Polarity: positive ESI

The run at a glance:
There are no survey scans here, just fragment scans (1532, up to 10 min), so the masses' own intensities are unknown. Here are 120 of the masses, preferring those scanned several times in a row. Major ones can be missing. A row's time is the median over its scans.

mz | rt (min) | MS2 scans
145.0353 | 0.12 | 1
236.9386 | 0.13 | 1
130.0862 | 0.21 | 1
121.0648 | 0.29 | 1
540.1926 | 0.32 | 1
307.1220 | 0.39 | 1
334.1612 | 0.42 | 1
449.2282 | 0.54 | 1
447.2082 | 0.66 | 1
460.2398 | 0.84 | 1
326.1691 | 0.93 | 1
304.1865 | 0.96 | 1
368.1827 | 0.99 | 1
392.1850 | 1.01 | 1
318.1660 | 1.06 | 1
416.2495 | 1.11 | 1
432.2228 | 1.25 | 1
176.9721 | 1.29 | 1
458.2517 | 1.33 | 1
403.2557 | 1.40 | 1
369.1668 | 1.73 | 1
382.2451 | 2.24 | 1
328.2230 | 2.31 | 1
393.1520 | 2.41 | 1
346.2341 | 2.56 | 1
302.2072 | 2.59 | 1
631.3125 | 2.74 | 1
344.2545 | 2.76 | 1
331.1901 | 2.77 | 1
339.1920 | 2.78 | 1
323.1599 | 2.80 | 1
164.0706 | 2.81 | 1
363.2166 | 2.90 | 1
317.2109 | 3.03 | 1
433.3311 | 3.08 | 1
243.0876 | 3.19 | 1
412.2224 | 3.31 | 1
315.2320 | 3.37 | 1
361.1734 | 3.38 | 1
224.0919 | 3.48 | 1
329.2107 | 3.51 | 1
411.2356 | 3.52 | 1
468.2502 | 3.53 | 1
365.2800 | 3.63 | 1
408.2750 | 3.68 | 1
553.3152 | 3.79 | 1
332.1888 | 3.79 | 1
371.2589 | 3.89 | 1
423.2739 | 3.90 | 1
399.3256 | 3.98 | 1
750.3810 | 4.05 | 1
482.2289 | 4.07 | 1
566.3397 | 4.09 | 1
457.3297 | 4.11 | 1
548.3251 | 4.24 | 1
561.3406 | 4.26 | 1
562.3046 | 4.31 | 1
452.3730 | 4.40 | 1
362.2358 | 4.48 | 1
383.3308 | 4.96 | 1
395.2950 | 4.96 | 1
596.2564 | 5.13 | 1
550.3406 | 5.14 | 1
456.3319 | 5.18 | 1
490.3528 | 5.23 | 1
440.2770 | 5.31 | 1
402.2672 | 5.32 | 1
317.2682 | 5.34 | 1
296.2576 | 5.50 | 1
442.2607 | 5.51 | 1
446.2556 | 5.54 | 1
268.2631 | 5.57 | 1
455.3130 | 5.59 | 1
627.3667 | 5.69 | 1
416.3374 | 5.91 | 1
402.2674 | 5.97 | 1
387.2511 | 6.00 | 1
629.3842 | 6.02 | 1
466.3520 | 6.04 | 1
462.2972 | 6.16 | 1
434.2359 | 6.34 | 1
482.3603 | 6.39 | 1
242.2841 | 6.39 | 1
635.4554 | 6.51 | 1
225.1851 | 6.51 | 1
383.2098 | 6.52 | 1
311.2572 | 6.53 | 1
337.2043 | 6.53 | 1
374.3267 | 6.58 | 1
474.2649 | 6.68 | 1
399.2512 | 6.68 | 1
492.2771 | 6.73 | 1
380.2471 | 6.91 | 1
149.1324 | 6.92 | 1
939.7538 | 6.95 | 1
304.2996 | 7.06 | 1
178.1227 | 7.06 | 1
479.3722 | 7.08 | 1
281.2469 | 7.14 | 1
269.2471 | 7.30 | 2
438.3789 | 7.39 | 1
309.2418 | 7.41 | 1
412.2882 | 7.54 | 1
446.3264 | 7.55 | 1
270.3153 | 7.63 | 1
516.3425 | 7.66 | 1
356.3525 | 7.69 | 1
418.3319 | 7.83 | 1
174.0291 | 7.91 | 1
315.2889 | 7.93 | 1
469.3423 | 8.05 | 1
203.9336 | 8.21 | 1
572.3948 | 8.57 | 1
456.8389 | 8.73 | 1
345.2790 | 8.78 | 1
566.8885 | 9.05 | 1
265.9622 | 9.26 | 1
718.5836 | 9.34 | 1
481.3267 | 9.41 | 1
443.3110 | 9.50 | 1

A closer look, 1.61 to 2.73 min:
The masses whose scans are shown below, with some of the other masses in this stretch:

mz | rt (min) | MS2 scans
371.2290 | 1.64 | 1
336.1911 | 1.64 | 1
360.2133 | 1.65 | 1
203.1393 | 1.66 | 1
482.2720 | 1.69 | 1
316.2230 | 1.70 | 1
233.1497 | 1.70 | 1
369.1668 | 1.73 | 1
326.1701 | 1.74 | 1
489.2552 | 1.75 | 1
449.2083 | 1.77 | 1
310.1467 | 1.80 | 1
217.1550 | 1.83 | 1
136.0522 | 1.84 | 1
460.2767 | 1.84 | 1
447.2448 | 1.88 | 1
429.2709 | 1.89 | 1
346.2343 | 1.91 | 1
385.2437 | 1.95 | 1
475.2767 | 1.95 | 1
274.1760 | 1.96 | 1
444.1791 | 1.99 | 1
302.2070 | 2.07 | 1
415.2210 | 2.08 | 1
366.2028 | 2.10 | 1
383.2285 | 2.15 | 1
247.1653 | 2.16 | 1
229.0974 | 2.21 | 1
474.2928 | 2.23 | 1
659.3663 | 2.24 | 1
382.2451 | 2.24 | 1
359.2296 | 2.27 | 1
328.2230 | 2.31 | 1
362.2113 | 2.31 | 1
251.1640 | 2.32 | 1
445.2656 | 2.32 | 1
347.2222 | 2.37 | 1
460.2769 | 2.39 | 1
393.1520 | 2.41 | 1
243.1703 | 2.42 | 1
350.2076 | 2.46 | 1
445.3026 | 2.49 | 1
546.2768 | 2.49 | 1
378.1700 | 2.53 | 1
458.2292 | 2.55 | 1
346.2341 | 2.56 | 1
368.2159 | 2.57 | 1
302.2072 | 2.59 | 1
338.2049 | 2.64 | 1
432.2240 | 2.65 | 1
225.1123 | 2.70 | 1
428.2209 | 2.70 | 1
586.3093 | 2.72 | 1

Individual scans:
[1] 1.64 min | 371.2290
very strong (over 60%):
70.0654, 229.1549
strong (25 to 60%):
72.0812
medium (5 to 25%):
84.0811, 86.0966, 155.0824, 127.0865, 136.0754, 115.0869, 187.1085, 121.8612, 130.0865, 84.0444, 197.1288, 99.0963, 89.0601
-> Ion C17H31N4O5+, likely [M+H]+ of C17H30N4O5; structure open. Class: Polypeptides.
Fragment ions: 229.1549 = C11H21N2O3+; 197.1288 = C10H17N2O2+; 187.1085 = C8H15N2O3+; 155.0824 = C7H11N2O2+; 136.0754 = C8H10NO+; 130.0865 = C6H12NO2+; 127.0865 = C6H11N2O+; 115.0869 = C5H11N2O+; 86.0966 = C5H12N+; 84.0811 = C5H10N+; 84.0444 = C4H6NO+; 72.0812 = C4H10N+; 70.0654 = C4H8N+
Structure candidates for C17H30N4O5 [M+H]+, most likely first: CCC(C)C(NC(=O)C1CCCN1C(=O)C(C)NC(=O)C(C)N)C(=O)O: 13%; CC(C)CC(NC(=O)C1CCCN1C(=O)C(C)NC(=O)C(C)N)C(=O)O: 4%; not listed: 83%

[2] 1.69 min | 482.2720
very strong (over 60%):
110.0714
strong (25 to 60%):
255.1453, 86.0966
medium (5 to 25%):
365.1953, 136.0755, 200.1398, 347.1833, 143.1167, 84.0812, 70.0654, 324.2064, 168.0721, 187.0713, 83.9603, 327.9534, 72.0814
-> Ion C21H36N7O6+, likely [M+H]+ of C21H35N7O6; structure open.
Fragment ions: 347.1833 = C16H23N6O3+; 255.1453 = C11H19N4O3+; 200.1398 = C9H18N3O2+; 187.0713 = C7H11N2O4+; 136.0755 = C8H10NO+; 110.0714 = C5H8N3+; 86.0966 = C5H12N+; 84.0812 = C5H10N+; 72.0814 = C4H10N+; 70.0654 = C4H8N+
Structure candidates for C21H35N7O6 [M+H]+, most likely first: CCC(C)C(NC(=O)C(N)CC(N)=O)C(=O)NC(Cc1cnc[nH]1)C(=O)NC(C(=O)O)C(C)C (in silico): 7%; CC(C)CC(NC(=O)C(N)CC(N)=O)C(=O)NC(Cc1cnc[nH]1)C(=O)NC(C(=O)O)C(C)C (in silico): 6%; not listed: 87%

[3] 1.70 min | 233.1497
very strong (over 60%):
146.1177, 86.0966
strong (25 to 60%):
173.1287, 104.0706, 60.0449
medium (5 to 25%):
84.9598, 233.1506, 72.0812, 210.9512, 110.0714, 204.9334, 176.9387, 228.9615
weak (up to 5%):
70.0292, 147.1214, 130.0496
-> Level 3: related to the [M+H]+ ion of Ser-Ile, CCC(C)C(NC(=O)C(N)CO)C(=O)O, with +CH2 (+14.0157 Da). So [M+H]+ of C10H20N2O4. Treat the relationship as a lead only.
Fragment ions: 233.1506 = C10H21N2O4+ precursor; 173.1287 = C8H17N2O2+ (C2H4O2 lost); 146.1177 = C7H16NO2+ (C3H5NO2 lost); 130.0496 = C5H8NO3+; 86.0966 = C5H12N+; 72.0812 = C4H10N+; 60.0449 = C2H6NO+

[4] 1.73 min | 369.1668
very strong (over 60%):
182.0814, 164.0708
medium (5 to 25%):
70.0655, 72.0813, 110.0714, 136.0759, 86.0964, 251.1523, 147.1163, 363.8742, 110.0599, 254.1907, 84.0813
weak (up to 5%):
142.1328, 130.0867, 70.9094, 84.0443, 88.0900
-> Fragments with one fitting formula: 147.1163 C11H15+, 136.0759 C8H10NO+, 86.0964 C5H12N+, 84.0813 C5H10N+, 72.0813 C4H10N+, 70.0655 C4H8N+.

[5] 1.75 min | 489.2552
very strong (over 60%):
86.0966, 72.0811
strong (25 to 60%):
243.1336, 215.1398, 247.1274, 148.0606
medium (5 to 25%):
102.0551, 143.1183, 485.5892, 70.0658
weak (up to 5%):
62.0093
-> Ion C21H37N4O9+, likely [M+H]+ of C21H36N4O9; structure open. Class: Polypeptides.
Fragment ions: 243.1336 = C11H19N2O4+; 215.1398 = C10H19N2O3+; 148.0606 = C5H10NO4+; 143.1183 = C7H15N2O+; 102.0551 = C4H8NO2+; 86.0966 = C5H12N+; 72.0811 = C4H10N+; 70.0658 = C4H8N+
Structure candidates for C21H36N4O9 [M+H]+, most likely first: CC(C)CC(NC(=O)C(N)CCC(=O)O)C(=O)NC(C(=O)NC(CCC(=O)O)C(=O)O)C(C)C (in silico): 6%; CCC(C)C(NC(=O)C(N)CCC(=O)O)C(=O)NC(C(=O)NC(CCC(=O)O)C(=O)O)C(C)C (in silico): 4%; not listed: 90%

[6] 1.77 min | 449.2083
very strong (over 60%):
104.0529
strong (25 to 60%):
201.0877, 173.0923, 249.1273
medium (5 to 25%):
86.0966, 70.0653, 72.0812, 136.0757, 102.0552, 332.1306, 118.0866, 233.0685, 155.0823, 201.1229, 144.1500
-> Ion C18H33N4O7S+, likely [M+H]+ of C18H32N4O7S; structure open.
Fragment ions: 249.1273 = C10H21N2O3S+; 201.1229 = C9H17N2O3+; 201.0877 = C8H13N2O4+; 173.0923 = C7H13N2O3+; 155.0823 = C7H11N2O2+; 144.1500 = C7H18N3+; 136.0757 = C8H10NO+; 118.0866 = C5H12NO2+; 104.0529 = C4H10NS+; 102.0552 = C4H8NO2+; 86.0966 = C5H12N+; 72.0812 = C4H10N+; 70.0653 = C4H8N+

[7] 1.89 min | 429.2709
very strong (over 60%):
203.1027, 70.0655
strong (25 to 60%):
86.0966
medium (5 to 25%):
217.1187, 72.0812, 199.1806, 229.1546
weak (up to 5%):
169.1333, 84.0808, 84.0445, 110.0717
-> Ion C20H37N4O6+, likely [M+H]+ of C20H36N4O6; structure open.
Fragment ions: 229.1546 = C11H21N2O3+; 217.1187 = C9H17N2O4+; 203.1027 = C8H15N2O4+; 199.1806 = C11H23N2O+; 86.0966 = C5H12N+; 72.0812 = C4H10N+; 70.0655 = C4H8N+

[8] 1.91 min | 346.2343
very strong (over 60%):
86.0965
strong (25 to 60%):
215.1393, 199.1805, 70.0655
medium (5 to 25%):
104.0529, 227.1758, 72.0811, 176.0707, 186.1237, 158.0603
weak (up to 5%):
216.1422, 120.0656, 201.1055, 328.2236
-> Ion C16H32N3O5+, likely [M+H]+ of C16H31N3O5; structure open.
Fragment ions: 227.1758 = C12H23N2O2+; 215.1393 = C10H19N2O3+; 199.1805 = C11H23N2O+; 186.1237 = C8H16N3O2+; 176.0707 = C10H10NO2+; 158.0603 = C10H8NO+; 120.0656 = C4H10NO3+; 86.0965 = C5H12N+; 72.0811 = C4H10N+; 70.0655 = C4H8N+

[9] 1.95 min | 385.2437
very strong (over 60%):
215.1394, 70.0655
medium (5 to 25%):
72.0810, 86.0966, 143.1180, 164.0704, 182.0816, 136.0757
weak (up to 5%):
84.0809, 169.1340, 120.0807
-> Ion C18H33N4O5+, likely [M+H]+ of C18H32N4O5; structure open.
Fragment ions: 215.1394 = C10H19N2O3+; 182.0816 = C9H12NO3+; 169.1340 = C9H17N2O+; 164.0704 = C9H10NO2+; 143.1180 = C7H15N2O+; 136.0757 = C8H10NO+; 86.0966 = C5H12N+; 84.0809 = C5H10N+; 72.0810 = C4H10N+; 70.0655 = C4H8N+
Structure candidates for C18H32N4O5 [M+H]+, most likely first: CCC(C)C(NC(=O)CN)C(=O)N1CCCC1C(=O)NC(C(=O)O)C(C)C (in silico): 13%; CC(C)CC(NC(=O)CN)C(=O)N1CCCC1C(=O)NC(C(=O)O)C(C)C (in silico): 5%; not listed: 82%

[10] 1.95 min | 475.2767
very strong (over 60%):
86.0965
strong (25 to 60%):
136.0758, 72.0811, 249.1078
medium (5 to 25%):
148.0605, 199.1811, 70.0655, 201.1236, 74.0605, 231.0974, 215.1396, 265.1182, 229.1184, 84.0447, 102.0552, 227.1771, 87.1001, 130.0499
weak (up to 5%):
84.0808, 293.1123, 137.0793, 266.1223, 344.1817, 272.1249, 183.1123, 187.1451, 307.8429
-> Ion C21H39N4O8+, likely [M+H]+ of C21H38N4O8; structure open.
Fragment ions: 344.1817 = C15H26N3O6+; 249.1078 = C9H17N2O6+; 231.0974 = C9H15N2O5+; 229.1184 = C10H17N2O4+; 215.1396 = C10H19N2O3+; 201.1236 = C9H17N2O3+; 199.1811 = C11H23N2O+; 148.0605 = C5H10NO4+; 136.0758 = C8H10NO+; 130.0499 = C5H8NO3+; 102.0552 = C4H8NO2+; 86.0965 = C5H12N+; 84.0808 = C5H10N+; 84.0447 = C4H6NO+; 74.0605 = C3H8NO+; 72.0811 = C4H10N+; 70.0655 = C4H8N+
Structure candidates for C21H38N4O8 [M+H]+, most likely first: CCC(C)C(N)C(=O)NC(CC(C)C)C(=O)NC(C(=O)NC(CCC(=O)O)C(=O)O)C(C)O: 14%; CCC(C)C(N)C(=O)NC(C(=O)NC(C(=O)NC(CCC(=O)O)C(=O)O)C(C)O)C(C)CC (in silico): 8%; CCC(C)C(NC(=O)C(N)CC(C)C)C(=O)NC(C(=O)NC(CCC(=O)O)C(=O)O)C(C)O (in silico): 3%; not listed: 75%

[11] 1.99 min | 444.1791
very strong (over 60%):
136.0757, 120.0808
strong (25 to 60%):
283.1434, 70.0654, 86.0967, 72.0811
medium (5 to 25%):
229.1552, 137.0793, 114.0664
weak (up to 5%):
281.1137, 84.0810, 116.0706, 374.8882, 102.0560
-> Likely Tyr-Phe-Asp, NC(Cc1ccc(O)cc1)C(=O)NC(Cc1ccccc1)C(=O)NC(CC(=O)O)C(=O)O or a close isomer (C22H25N3O7, [M+H]+).
Fragment ions: 283.1434 = C17H19N2O2+; 281.1137 = C13H17N2O5+; 136.0757 = C8H10NO+; 120.0808 = C8H10N+; 116.0706 = C5H10NO2+; 114.0664 = C4H8N3O+; 86.0967 = C5H12N+; 84.0810 = C5H10N+; 72.0811 = C4H10N+; 70.0654 = C4H8N+

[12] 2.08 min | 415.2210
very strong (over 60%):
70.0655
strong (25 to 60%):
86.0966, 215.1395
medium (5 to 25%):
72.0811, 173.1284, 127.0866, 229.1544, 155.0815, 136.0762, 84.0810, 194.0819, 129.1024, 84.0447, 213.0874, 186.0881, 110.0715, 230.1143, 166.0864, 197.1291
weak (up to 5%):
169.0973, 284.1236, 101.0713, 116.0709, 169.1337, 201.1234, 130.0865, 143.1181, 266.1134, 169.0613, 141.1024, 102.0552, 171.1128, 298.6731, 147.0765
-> Ion formula probably C18H31N4O7+.
Fragment ions: 230.1143 = C9H16N3O4+; 229.1544 = C11H21N2O3+; 215.1395 = C10H19N2O3+; 213.0874 = C9H13N2O4+; 197.1291 = C10H17N2O2+; 194.0819 = C10H12NO3+; 186.0881 = C7H12N3O3+; 173.1284 = C8H17N2O2+; 166.0864 = C9H12NO2+; 155.0815 = C7H11N2O2+; 136.0762 = C8H10NO+; 129.1024 = C6H13N2O+; 127.0866 = C6H11N2O+; 110.0715 = C5H8N3+; 86.0966 = C5H12N+; 84.0810 = C5H10N+; 84.0447 = C4H6NO+; 72.0811 = C4H10N+; 70.0655 = C4H8N+

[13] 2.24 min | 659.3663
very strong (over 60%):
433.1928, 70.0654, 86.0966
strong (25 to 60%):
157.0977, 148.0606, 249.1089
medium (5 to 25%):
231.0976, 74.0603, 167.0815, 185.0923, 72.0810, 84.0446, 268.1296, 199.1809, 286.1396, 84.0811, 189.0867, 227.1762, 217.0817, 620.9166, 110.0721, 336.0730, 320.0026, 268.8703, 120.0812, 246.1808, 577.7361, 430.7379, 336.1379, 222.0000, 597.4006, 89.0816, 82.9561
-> Fragments with one fitting formula: 120.0812 C8H10N+, 86.0966 C5H12N+, 84.0811 C5H10N+, 84.0446 C4H6NO+, 74.0603 C3H8NO+, 72.0810 C4H10N+, 70.0654 C4H8N+. Often a marker: 86.0966 (leucine or isoleucine immonium), 70.0654 (proline immonium); isomers are possible.

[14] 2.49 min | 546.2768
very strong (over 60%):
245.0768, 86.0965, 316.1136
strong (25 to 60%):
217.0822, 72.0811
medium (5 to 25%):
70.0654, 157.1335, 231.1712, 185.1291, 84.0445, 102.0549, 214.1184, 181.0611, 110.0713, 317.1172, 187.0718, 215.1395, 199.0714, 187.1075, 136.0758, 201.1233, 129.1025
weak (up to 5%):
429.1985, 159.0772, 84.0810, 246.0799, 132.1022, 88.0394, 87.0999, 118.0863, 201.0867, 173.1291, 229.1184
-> Ion formula probably C24H46NNaO9P+. This ion alone may not settle the call.

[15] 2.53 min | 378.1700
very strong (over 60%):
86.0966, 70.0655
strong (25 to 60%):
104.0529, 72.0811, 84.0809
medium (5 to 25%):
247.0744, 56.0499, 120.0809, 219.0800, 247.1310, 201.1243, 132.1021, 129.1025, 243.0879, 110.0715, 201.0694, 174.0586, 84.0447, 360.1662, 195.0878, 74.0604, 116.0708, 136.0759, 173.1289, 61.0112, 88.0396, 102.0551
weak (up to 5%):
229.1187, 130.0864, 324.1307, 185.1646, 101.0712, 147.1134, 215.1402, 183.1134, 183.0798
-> Ion C15H28N3O6S+, likely [M+H]+ of C15H27N3O6S; structure open.
Fragment ions: 247.1310 = C13H17N3O2+•; 247.0744 = C9H15N2O4S+; 229.1187 = C10H17N2O4+; 219.0800 = C8H15N2O3S+; 201.1243 = C9H17N2O3+; 201.0694 = C8H13N2O2S+; 174.0586 = C7H12NO2S+; 173.1289 = C8H17N2O2+; 136.0759 = C8H10NO+; 132.1021 = C6H14NO2+; 130.0864 = C6H12NO2+; 129.1025 = C6H13N2O+; 120.0809 = C8H10N+; 116.0708 = C5H10NO2+; 110.0715 = C5H8N3+; 104.0529 = C4H10NS+; 102.0551 = C4H8NO2+; 88.0396 = C3H6NO2+; 86.0966 = C5H12N+; 84.0809 = C5H10N+; 84.0447 = C4H6NO+; 74.0604 = C3H8NO+; 72.0811 = C4H10N+; 70.0655 = C4H8N+; 61.0112 = C2H5S+; 56.0499 = C3H6N+
Structure candidates for C15H27N3O6S [M+H]+, most likely first: Ile-Asp-Met, CCC(C)C(N)C(=O)NC(CC(=O)O)C(=O)NC(CCSC)C(=O)O: 7%; Leu-Asp-Met, CSCCC(NC(=O)C(CC(=O)O)NC(=O)C(N)CC(C)C)C(=O)O: 4%; not listed: 89%

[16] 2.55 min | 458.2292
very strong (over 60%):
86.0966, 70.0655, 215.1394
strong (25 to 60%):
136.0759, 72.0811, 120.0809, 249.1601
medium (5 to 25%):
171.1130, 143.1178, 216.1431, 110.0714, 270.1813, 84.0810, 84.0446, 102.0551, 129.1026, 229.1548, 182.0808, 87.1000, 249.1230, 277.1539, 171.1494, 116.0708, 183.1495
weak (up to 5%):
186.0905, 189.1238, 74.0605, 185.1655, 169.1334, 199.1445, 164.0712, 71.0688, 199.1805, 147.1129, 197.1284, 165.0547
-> Formula candidates: C24H32N3O6+, score 0.33. Fragments with one fitting formula: 136.0759 C8H10NO+, 129.1026 C6H13N2O+, 120.0809 C8H10N+, 116.0708 C5H10NO2+, 102.0551 C4H8NO2+, 86.0966 C5H12N+, 84.0810 C5H10N+, 84.0446 C4H6NO+, 72.0811 C4H10N+, 70.0655 C4H8N+. Often a marker: 136.0759 (tyrosine immonium), 120.0809 (phenylalanine immonium), 86.0966 (leucine or isoleucine immonium); isomers are possible.

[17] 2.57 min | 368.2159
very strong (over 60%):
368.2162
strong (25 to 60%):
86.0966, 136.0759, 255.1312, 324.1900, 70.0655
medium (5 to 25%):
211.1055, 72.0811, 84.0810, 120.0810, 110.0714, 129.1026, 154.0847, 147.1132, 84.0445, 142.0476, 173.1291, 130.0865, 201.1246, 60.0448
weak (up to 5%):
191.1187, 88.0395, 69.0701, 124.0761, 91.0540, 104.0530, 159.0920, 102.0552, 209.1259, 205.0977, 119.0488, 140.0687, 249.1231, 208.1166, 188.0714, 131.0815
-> Ion C16H31N3NaO5+, likely [M+Na]+ of C16H31N3O5; structure open.
Fragment ions: 368.2162 = C16H31N3NaO5+ precursor; 324.1900 = C14H27N3NaO4+ (C2H4O lost); 255.1312 = C10H20N2NaO4+; 249.1231 = C13H17N2O3+; 211.1055 = C8H16N2NaO3+; 209.1259 = C9H18N2NaO2+; 191.1187 = C11H15N2O+; 188.0714 = C11H10NO2+; 173.1291 = C8H17N2O2+; 159.0920 = C10H11N2+; 154.0847 = C6H13NNaO2+; 147.1132 = C6H15N2O2+; 142.0476 = C4H9NNaO3+; 140.0687 = C5H11NNaO2+; 136.0759 = C8H10NO+; 131.0815 = C5H11N2O2+; 130.0865 = C6H12NO2+; 129.1026 = C6H13N2O+; 124.0761 = C7H10NO+; 120.0810 = C8H10N+; 119.0488 = C8H7O+; 110.0714 = C5H8N3+; 102.0552 = C4H8NO2+; 91.0540 = C7H7+; 88.0395 = C3H6NO2+; 86.0966 = C5H12N+; 84.0810 = C5H10N+; 84.0445 = C4H6NO+; 72.0811 = C4H10N+; 70.0655 = C4H8N+; 69.0701 = C5H9+; 60.0448 = C2H6NO+

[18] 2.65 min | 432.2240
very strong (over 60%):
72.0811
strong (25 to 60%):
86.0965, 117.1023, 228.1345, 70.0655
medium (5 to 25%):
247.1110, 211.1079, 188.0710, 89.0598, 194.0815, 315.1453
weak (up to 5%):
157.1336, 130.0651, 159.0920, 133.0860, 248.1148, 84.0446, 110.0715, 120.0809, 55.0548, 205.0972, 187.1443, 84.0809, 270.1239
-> Likely CC(C)C(N)C(=O)NC(CCC(N)=O)C(=O)NC(Cc1c[nH]c2ccccc12)C(=O)O or a close isomer (C21H29N5O5, [M+H]+).
Fragment ions: 315.1453 = C16H19N4O3+; 247.1110 = C18H15O+; 228.1345 = C10H18N3O3+; 211.1079 = C10H15N2O3+; 194.0815 = C10H12NO3+; 188.0710 = C11H10NO2+; 159.0920 = C10H11N2+; 157.1336 = C8H17N2O+; 130.0651 = C9H8N+; 117.1023 = C5H13N2O+; 110.0715 = C5H8N3+; 86.0965 = C5H12N+; 84.0446 = C4H6NO+; 72.0811 = C4H10N+; 70.0655 = C4H8N+

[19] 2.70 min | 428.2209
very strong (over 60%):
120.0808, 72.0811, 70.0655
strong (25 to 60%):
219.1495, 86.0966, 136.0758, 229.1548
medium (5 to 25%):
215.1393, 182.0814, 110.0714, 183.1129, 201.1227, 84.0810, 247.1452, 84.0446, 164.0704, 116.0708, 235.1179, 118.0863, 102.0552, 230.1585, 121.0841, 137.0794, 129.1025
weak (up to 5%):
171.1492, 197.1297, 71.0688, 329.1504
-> Tentatively Val-Phe-Tyr, CC(C)C(N)C(=O)NC(Cc1ccccc1)C(=O)NC(Cc1ccc(O)cc1)C(=O)O or a related isomer (C23H29N3O5, [M+H]+). Class: Polypeptides.
Fragment ions: 329.1504 = C18H21N2O4+ (C5H9NO lost); 247.1452 = C14H19N2O2+; 229.1548 = C11H21N2O3+; 219.1495 = C13H19N2O+; 215.1393 = C10H19N2O3+; 201.1227 = C9H17N2O3+; 197.1297 = C10H17N2O2+; 183.1129 = C9H15N2O2+; 182.0814 = C9H12NO3+; 171.1492 = C9H19N2O+; 164.0704 = C9H10NO2+; 136.0758 = C8H10NO+; 129.1025 = C6H13N2O+; 120.0808 = C8H10N+; 118.0863 = C5H12NO2+; 116.0708 = C5H10NO2+; 110.0714 = C5H8N3+; 102.0552 = C4H8NO2+; 86.0966 = C5H12N+; 84.0810 = C5H10N+; 84.0446 = C4H6NO+; 72.0811 = C4H10N+; 70.0655 = C4H8N+

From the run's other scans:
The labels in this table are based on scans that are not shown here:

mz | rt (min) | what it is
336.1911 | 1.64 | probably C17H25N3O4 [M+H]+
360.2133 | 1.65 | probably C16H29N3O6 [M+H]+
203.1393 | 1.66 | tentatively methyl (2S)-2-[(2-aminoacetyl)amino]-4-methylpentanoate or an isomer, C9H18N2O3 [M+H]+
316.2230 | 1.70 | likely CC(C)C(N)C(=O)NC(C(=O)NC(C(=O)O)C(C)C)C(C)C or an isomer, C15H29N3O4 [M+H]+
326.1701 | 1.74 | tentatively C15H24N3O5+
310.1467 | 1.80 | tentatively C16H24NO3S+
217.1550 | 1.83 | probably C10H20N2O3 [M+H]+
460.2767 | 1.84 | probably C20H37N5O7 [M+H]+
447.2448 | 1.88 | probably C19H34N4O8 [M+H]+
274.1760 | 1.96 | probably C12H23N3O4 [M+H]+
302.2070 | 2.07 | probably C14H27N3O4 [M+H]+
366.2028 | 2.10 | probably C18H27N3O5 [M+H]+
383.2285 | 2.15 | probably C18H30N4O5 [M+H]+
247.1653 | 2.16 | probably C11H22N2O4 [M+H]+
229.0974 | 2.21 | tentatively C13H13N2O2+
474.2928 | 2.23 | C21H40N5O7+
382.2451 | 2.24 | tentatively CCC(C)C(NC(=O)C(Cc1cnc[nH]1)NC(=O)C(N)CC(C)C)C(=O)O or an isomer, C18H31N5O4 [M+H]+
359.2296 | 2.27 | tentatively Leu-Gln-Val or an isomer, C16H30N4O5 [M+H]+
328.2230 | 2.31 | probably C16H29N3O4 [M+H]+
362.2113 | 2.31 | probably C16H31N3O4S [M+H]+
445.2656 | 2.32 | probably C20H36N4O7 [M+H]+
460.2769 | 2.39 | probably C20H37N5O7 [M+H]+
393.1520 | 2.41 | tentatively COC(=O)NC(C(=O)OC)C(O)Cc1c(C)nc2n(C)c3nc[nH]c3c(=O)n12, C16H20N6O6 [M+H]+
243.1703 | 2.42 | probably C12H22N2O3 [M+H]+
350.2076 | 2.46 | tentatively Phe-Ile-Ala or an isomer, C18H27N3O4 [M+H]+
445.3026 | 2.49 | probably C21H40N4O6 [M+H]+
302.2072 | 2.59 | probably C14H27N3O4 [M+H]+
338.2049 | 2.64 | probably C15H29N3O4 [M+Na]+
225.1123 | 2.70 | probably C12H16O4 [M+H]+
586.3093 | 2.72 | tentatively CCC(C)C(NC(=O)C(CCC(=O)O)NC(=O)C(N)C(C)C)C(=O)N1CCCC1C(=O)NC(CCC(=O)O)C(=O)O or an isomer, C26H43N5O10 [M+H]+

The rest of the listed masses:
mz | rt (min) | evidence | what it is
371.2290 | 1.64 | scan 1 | probably C17H30N4O5 [M+H]+
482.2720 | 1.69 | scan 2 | probably C21H35N7O6 [M+H]+
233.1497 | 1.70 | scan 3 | probably C10H20N2O4 [M+H]+
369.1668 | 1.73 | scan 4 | not assigned
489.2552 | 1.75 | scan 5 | probably C21H36N4O9 [M+H]+
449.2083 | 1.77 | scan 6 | probably C18H32N4O7S [M+H]+
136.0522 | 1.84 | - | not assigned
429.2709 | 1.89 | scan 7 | probably C20H36N4O6 [M+H]+
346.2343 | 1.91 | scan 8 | probably C16H31N3O5 [M+H]+
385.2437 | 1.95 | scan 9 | probably C18H32N4O5 [M+H]+
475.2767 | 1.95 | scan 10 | probably C21H38N4O8 [M+H]+
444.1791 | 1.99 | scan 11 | likely Tyr-Phe-Asp or an isomer, C22H25N3O7 [M+H]+
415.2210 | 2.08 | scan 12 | tentatively C18H31N4O7+
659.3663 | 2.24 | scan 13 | not assigned
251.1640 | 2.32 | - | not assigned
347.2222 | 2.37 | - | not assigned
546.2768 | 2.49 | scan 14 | tentatively C24H46NNaO9P+
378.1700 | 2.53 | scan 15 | probably C15H27N3O6S [M+H]+
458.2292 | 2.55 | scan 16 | not assigned
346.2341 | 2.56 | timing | probably [M+H]+ of the molecule that gives 368.2159 (C16H31N3O5)
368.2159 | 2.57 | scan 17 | probably C16H31N3O5 [M+Na]+
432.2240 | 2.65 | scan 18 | likely CC(C)C(N)C(=O)NC(CCC(N)=O)C(=O)NC(Cc1c[nH]c2ccccc12)C(=O)O or an isomer, C21H29N5O5 [M+H]+
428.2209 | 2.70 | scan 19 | tentatively Val-Phe-Tyr or an isomer, C23H29N3O5 [M+H]+

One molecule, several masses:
- At 2.57 min, 2 masses probably come from one molecule, C16H31N3O5: 368.2159 [M+Na]+ and 346.2341 [M+H]+.